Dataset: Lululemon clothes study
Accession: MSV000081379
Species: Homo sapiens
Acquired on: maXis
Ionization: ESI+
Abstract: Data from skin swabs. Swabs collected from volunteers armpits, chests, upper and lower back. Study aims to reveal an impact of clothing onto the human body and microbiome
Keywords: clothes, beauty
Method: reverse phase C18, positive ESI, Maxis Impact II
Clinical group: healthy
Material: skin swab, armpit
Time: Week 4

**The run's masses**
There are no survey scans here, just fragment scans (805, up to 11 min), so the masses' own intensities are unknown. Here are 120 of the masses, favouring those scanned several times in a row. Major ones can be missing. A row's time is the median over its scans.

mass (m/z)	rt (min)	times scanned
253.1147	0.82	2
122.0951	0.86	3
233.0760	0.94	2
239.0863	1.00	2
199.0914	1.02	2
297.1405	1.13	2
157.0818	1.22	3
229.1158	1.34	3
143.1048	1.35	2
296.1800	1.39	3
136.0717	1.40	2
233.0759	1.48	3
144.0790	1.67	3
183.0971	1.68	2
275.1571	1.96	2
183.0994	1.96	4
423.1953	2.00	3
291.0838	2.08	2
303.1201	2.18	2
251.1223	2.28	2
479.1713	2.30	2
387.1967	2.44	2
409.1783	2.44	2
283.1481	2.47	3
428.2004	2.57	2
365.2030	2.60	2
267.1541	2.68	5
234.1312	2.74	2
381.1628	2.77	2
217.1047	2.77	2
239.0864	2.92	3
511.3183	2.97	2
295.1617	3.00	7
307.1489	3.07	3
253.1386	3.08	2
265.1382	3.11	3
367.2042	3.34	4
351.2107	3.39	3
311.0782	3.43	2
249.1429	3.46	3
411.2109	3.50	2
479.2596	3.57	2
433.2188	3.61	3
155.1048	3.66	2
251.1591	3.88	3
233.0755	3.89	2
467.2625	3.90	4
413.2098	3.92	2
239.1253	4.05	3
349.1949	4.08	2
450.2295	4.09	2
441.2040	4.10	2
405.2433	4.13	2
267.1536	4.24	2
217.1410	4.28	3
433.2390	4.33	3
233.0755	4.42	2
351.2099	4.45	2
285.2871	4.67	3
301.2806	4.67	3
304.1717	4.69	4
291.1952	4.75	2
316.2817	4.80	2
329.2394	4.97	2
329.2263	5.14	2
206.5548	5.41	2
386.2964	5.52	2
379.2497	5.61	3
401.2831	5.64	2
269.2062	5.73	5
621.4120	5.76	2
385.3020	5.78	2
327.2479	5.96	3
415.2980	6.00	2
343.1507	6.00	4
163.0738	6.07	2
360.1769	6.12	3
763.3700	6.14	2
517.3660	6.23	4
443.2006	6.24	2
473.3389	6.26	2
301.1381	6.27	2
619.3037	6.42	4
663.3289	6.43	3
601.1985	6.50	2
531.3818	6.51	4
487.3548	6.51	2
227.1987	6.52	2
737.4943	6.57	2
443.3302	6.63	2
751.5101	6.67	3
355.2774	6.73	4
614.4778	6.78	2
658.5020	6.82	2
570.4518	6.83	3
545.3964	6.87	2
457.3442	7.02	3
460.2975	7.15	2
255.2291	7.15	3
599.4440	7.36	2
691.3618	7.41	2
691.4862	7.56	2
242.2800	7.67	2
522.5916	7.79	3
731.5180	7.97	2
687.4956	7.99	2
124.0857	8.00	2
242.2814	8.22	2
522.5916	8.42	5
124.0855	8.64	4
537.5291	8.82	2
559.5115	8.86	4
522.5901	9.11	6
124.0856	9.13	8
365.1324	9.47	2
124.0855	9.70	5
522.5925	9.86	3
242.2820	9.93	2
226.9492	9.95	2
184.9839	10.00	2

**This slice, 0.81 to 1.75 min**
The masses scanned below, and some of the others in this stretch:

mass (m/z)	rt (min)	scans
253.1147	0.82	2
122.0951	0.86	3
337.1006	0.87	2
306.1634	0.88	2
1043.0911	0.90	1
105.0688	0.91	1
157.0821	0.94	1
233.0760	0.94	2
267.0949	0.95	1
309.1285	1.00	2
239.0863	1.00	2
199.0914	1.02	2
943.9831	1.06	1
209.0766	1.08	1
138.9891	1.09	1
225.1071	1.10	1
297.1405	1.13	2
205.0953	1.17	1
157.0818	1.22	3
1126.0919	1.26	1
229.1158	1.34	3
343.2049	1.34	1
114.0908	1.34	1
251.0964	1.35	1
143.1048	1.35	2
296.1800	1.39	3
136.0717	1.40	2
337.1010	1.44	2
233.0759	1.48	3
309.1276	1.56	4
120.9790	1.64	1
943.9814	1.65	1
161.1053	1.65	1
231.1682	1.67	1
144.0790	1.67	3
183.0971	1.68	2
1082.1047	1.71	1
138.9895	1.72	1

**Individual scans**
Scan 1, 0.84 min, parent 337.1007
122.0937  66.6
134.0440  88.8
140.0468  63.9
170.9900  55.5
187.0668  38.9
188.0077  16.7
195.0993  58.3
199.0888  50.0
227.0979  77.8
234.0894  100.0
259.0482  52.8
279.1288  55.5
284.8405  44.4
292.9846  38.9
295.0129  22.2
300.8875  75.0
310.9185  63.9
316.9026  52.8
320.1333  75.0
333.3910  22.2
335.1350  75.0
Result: Ion formula probably C18H18NaO5+. Another ion of the same compound would help confirm this. Some main peaks are unassigned, so the spectrum may be mixed.

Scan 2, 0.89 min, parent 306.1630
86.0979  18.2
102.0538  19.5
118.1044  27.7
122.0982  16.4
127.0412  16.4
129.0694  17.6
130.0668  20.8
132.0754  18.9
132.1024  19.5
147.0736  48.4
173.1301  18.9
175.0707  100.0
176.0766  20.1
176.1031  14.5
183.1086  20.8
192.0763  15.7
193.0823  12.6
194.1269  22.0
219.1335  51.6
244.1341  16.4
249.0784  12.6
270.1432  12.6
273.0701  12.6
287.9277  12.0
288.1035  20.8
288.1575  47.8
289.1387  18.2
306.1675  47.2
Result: Ion formula probably C12H24N3O6+. This scan alone may not settle the call. Confidence 0.70.
Chance of each structure for C12H23N3O6 [M+H]+: Leu-Ser-Ser, CC(C)CC(N)C(=O)NC(CO)C(=O)NC(CO)C(=O)O: 0.11; Ser-Ser-Ile, CCC(C)C(NC(=O)C(CO)NC(=O)C(N)CO)C(=O)O: 0.09; Ser-Ser-Leu, CC(C)CC(NC(=O)C(CO)NC(=O)C(N)CO)C(=O)O: 0.09; not listed: 0.71
Assigned peaks: 86.0979 C5H12N+; 102.0538 C4H8NO2+; 122.0982 C8H12N+; 129.0694 C10H9+; 130.0668 C9H8N+; 132.0754 C4H10N3O2+; 132.1024 C6H14NO2+; 173.1301 C8H17N2O2+; 175.0707 C6H11N2O4+; 176.1031 C6H14N3O3+; 192.0763 C9H10N3O2+; 193.0823 C6H13N2O5+; 219.1335 C9H19N2O4+ (loss of C3H5NO2); 270.1432 C12H20N3O4+ (loss of 2 H2O); 288.1575 C12H22N3O5+ (loss of H2O); 289.1387 C12H21N2O6+ (loss of NH3); 306.1675 C12H24N3O6+ (precursor)

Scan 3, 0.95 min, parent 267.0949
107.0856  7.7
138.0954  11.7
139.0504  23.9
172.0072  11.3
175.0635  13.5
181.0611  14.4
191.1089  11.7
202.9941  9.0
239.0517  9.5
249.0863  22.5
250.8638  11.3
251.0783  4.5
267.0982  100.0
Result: Candidate ion formulas, none certain: C12H15N2O5+ 0.36. Precursor loses H2O to 249.0863.

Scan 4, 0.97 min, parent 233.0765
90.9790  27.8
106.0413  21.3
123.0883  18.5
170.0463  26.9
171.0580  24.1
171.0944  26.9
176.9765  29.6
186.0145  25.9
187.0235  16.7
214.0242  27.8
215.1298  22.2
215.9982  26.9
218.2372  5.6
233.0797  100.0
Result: The ion is C11H14NaO4+. Another ion of the same compound would help confirm this. Some main peaks are unassigned, so the spectrum may be mixed.

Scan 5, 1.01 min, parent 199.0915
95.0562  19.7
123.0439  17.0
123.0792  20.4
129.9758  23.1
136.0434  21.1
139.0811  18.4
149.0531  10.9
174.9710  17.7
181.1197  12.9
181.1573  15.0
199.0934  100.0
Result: The ion is C8H16NaO4+. Another ion of the same compound would help confirm this.

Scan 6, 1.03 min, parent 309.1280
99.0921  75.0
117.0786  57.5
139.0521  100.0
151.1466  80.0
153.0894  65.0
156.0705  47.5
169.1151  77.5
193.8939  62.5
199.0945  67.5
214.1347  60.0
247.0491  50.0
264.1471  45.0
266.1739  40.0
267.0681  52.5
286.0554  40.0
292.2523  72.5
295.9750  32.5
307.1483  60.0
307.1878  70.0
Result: Ion formula probably C14H22NaO6+. Another ion of the same compound would help confirm this.

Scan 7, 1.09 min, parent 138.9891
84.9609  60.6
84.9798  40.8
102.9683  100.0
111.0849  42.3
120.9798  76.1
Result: Reads as inorganic or metal-containing ion. This scan alone may not settle the call. Confidence 0.65.

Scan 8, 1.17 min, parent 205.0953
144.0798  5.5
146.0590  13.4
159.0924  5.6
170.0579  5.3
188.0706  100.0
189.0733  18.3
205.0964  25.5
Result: [M+H]+ of C11H12N2O2, probably Tryptophan, NC(Cc1c[nH]c2ccccc12)C(=O)O. Confidence 0.84.
Chance of each structure for C11H12N2O2 [M+H]+: Tryptophan, NC(Cc1c[nH]c2ccccc12)C(=O)O: 0.84; not listed: 0.16
Assigned peaks: 144.0798 C10H10N+ (loss of CH3NO2); 146.0590 C9H8NO+ (loss of C2H5NO); 159.0924 C10H11N2+ tryptophan immonium; 188.0706 C11H10NO2+ (loss of NH3); 205.0964 C11H13N2O2+ (precursor)

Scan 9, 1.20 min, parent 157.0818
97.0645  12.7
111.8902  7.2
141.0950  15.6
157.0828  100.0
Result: Ion formula probably C6H14NaO3+. Another ion of the same compound would help confirm this.

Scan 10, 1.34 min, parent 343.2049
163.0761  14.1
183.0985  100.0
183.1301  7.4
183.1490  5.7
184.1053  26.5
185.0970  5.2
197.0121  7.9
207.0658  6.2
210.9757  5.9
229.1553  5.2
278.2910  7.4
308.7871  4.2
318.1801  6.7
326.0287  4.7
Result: Ion formula probably C16H32NaO6+. This scan alone may not settle the call. Confidence 0.85.
Assigned peaks: 163.0761 C10H11O2+; 183.0985 C8H16NaO3+

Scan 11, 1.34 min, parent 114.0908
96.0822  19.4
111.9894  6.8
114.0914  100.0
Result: C6H12NO+; most likely C6H11NO as [M+H]+. No structure assigned. This scan alone may not settle the call. Confidence 0.84.
Chance of each structure for C6H11NO [M+H]+: 3-iminohexanal, CCCC(=N)CC=O: 0.09; 2-ethyl-3-iminobutanal, CCC(C=O)C(C)=N: 0.03; not listed: 0.88
Assigned peaks: 96.0822 C6H10N+ (loss of H2O); 114.0914 C6H12NO+ (precursor)

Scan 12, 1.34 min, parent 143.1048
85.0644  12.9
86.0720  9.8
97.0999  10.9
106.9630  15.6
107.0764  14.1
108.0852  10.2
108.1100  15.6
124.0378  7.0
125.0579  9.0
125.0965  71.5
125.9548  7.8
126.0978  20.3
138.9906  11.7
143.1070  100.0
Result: C8H15O2+; most likely C8H14O2 as [M+H]+. No structure assigned. This scan alone may not settle the call. Confidence 0.83.
Chance of each structure for C8H14O2 [M+H]+: CCCC1CCCC(=O)O1: 0.19; 4,6-dimethyloxepan-2-one, CC1COC(=O)CC(C)C1: 0.08; 3,4-diethyloxolan-2-one, CCC1COC(=O)C1CC: 0.05; gamma-Octanolactone, CCCCC1CCC(=O)O1: 0.04; not listed: 0.64
Assigned peaks: 85.0644 C5H9O+ (loss of C3H6O); 97.0999 C7H13+ (loss of CH2O2); 125.0965 C8H13O+ (loss of H2O); 143.1070 C8H15O2+ (precursor)

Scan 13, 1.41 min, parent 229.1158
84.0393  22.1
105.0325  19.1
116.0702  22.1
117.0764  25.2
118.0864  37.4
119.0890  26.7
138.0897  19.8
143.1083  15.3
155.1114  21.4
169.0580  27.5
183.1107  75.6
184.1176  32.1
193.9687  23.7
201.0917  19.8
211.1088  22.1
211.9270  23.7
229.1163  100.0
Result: The ion is C10H17N2O4+. This scan alone may not settle the call.

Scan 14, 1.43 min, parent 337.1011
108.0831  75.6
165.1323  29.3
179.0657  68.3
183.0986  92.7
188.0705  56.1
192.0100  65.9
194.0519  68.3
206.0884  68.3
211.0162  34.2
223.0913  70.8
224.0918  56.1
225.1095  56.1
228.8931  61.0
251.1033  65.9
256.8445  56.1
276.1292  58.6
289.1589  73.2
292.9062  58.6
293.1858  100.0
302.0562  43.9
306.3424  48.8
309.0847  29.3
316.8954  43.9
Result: Ion formula probably C18H18NaO5+. Another ion of the same compound would help confirm this. Some main peaks are unassigned, so the spectrum may be mixed.

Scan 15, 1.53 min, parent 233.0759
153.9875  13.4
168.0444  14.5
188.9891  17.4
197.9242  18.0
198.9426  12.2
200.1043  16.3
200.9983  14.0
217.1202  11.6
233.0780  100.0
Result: Ion formula probably C11H14NaO4+. This scan alone may not settle the call. Some main peaks are unassigned, so the spectrum may be mixed.

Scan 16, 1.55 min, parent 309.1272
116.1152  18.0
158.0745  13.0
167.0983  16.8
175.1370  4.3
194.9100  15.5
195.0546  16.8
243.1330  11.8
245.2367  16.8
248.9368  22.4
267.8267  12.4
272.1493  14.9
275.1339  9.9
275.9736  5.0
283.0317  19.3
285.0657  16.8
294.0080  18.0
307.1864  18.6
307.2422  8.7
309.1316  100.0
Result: Ion formula probably C14H22NaO6+. Another ion of the same compound would help confirm this. Some main peaks are unassigned, so the spectrum may be mixed.

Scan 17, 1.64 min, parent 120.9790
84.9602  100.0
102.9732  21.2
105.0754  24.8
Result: Reads as inorganic or metal-containing ion. Confidence 0.80.

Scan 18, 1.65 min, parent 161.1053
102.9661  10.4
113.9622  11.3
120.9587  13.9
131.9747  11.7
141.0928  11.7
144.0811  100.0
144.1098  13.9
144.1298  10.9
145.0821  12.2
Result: C10H13N2+; most likely C10H12N2 as [M+H]+. No structure assigned. This scan alone may not settle the call. Confidence 0.76.
Chance of each structure for C10H12N2 [M+H]+: Tryptamine, NCCc1c[nH]c2ccccc12: 0.15; Anatabine, C1=CCC(c2cccnc2)NC1: 0.06; 2H-quinolizin-1-ylmethanamine, NCC1=C2C=CC=CN2C=CC1: 0.03; not listed: 0.76
Assigned peaks: 144.0811 C10H10N+ (loss of NH3)

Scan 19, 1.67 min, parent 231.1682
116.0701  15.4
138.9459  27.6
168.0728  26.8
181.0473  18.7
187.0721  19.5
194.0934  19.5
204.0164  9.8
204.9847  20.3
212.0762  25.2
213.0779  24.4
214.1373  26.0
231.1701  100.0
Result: Ion formula probably C11H23N2O3+. This scan alone may not settle the call. Some main peaks are unassigned, so the spectrum may be mixed.

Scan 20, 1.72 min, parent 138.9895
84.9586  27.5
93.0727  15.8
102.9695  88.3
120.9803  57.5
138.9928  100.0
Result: Reads as calcium adduct ion (CaCH7O5+). This scan alone may not settle the call. Confidence 0.83.

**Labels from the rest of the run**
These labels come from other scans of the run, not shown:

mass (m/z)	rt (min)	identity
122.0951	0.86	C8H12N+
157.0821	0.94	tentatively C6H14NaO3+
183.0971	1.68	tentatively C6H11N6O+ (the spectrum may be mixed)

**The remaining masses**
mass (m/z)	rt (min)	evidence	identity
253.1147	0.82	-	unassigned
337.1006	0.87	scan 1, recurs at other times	tentatively C18H18NaO5+ (the spectrum may be mixed) (perhaps background, or a peak's tail)
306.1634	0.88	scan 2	tentatively C12H24N3O6+
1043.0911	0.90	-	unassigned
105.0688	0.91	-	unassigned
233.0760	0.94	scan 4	probably C11H14NaO4+ (the spectrum may be mixed)
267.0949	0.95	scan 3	unassigned
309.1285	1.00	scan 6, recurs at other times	tentatively C14H22NaO6+ (perhaps background, or a peak's tail)
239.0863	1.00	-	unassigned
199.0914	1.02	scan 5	probably C8H16NaO4+
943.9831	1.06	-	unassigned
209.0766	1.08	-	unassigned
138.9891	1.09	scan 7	probably an inorganic or metal-containing ion
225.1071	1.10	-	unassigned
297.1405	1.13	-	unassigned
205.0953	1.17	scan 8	likely Tryptophan, C11H12N2O2 [M+H]+
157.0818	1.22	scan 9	tentatively C6H14NaO3+
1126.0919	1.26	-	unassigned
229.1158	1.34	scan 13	probably C10H17N2O4+
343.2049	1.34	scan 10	tentatively C16H32NaO6+
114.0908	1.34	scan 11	probably C6H11NO [M+H]+
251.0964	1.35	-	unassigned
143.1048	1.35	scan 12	probably C8H14O2 [M+H]+
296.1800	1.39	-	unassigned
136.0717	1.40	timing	probably [M+Na]+ of the molecule that gives 114.0908 (C6H11NO)
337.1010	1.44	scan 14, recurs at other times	tentatively C18H18NaO5+ (the spectrum may be mixed) (perhaps background, or a peak's tail)
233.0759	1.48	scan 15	tentatively C11H14NaO4+ (the spectrum may be mixed)
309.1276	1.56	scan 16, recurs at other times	tentatively C14H22NaO6+ (the spectrum may be mixed) (perhaps background, or a peak's tail)
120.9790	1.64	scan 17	probably an inorganic or metal-containing ion
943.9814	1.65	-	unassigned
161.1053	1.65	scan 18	probably C10H12N2 [M+H]+
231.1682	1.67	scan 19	tentatively C11H23N2O3+ (the spectrum may be mixed)
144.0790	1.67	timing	probably [M+H-NH3]+ of the molecule that gives 161.1053 (C10H12N2)
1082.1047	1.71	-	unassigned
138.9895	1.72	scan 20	probably a calcium adduct ion

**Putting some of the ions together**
- At 1.34 min, 2 masses probably come from one molecule, C6H11NO: 114.0908 [M+H]+ and 136.0717 [M+Na]+.
- At 1.65 min, 2 masses probably come from one molecule, C10H12N2: 161.1053 [M+H]+ and 144.0790 [M+H-NH3]+.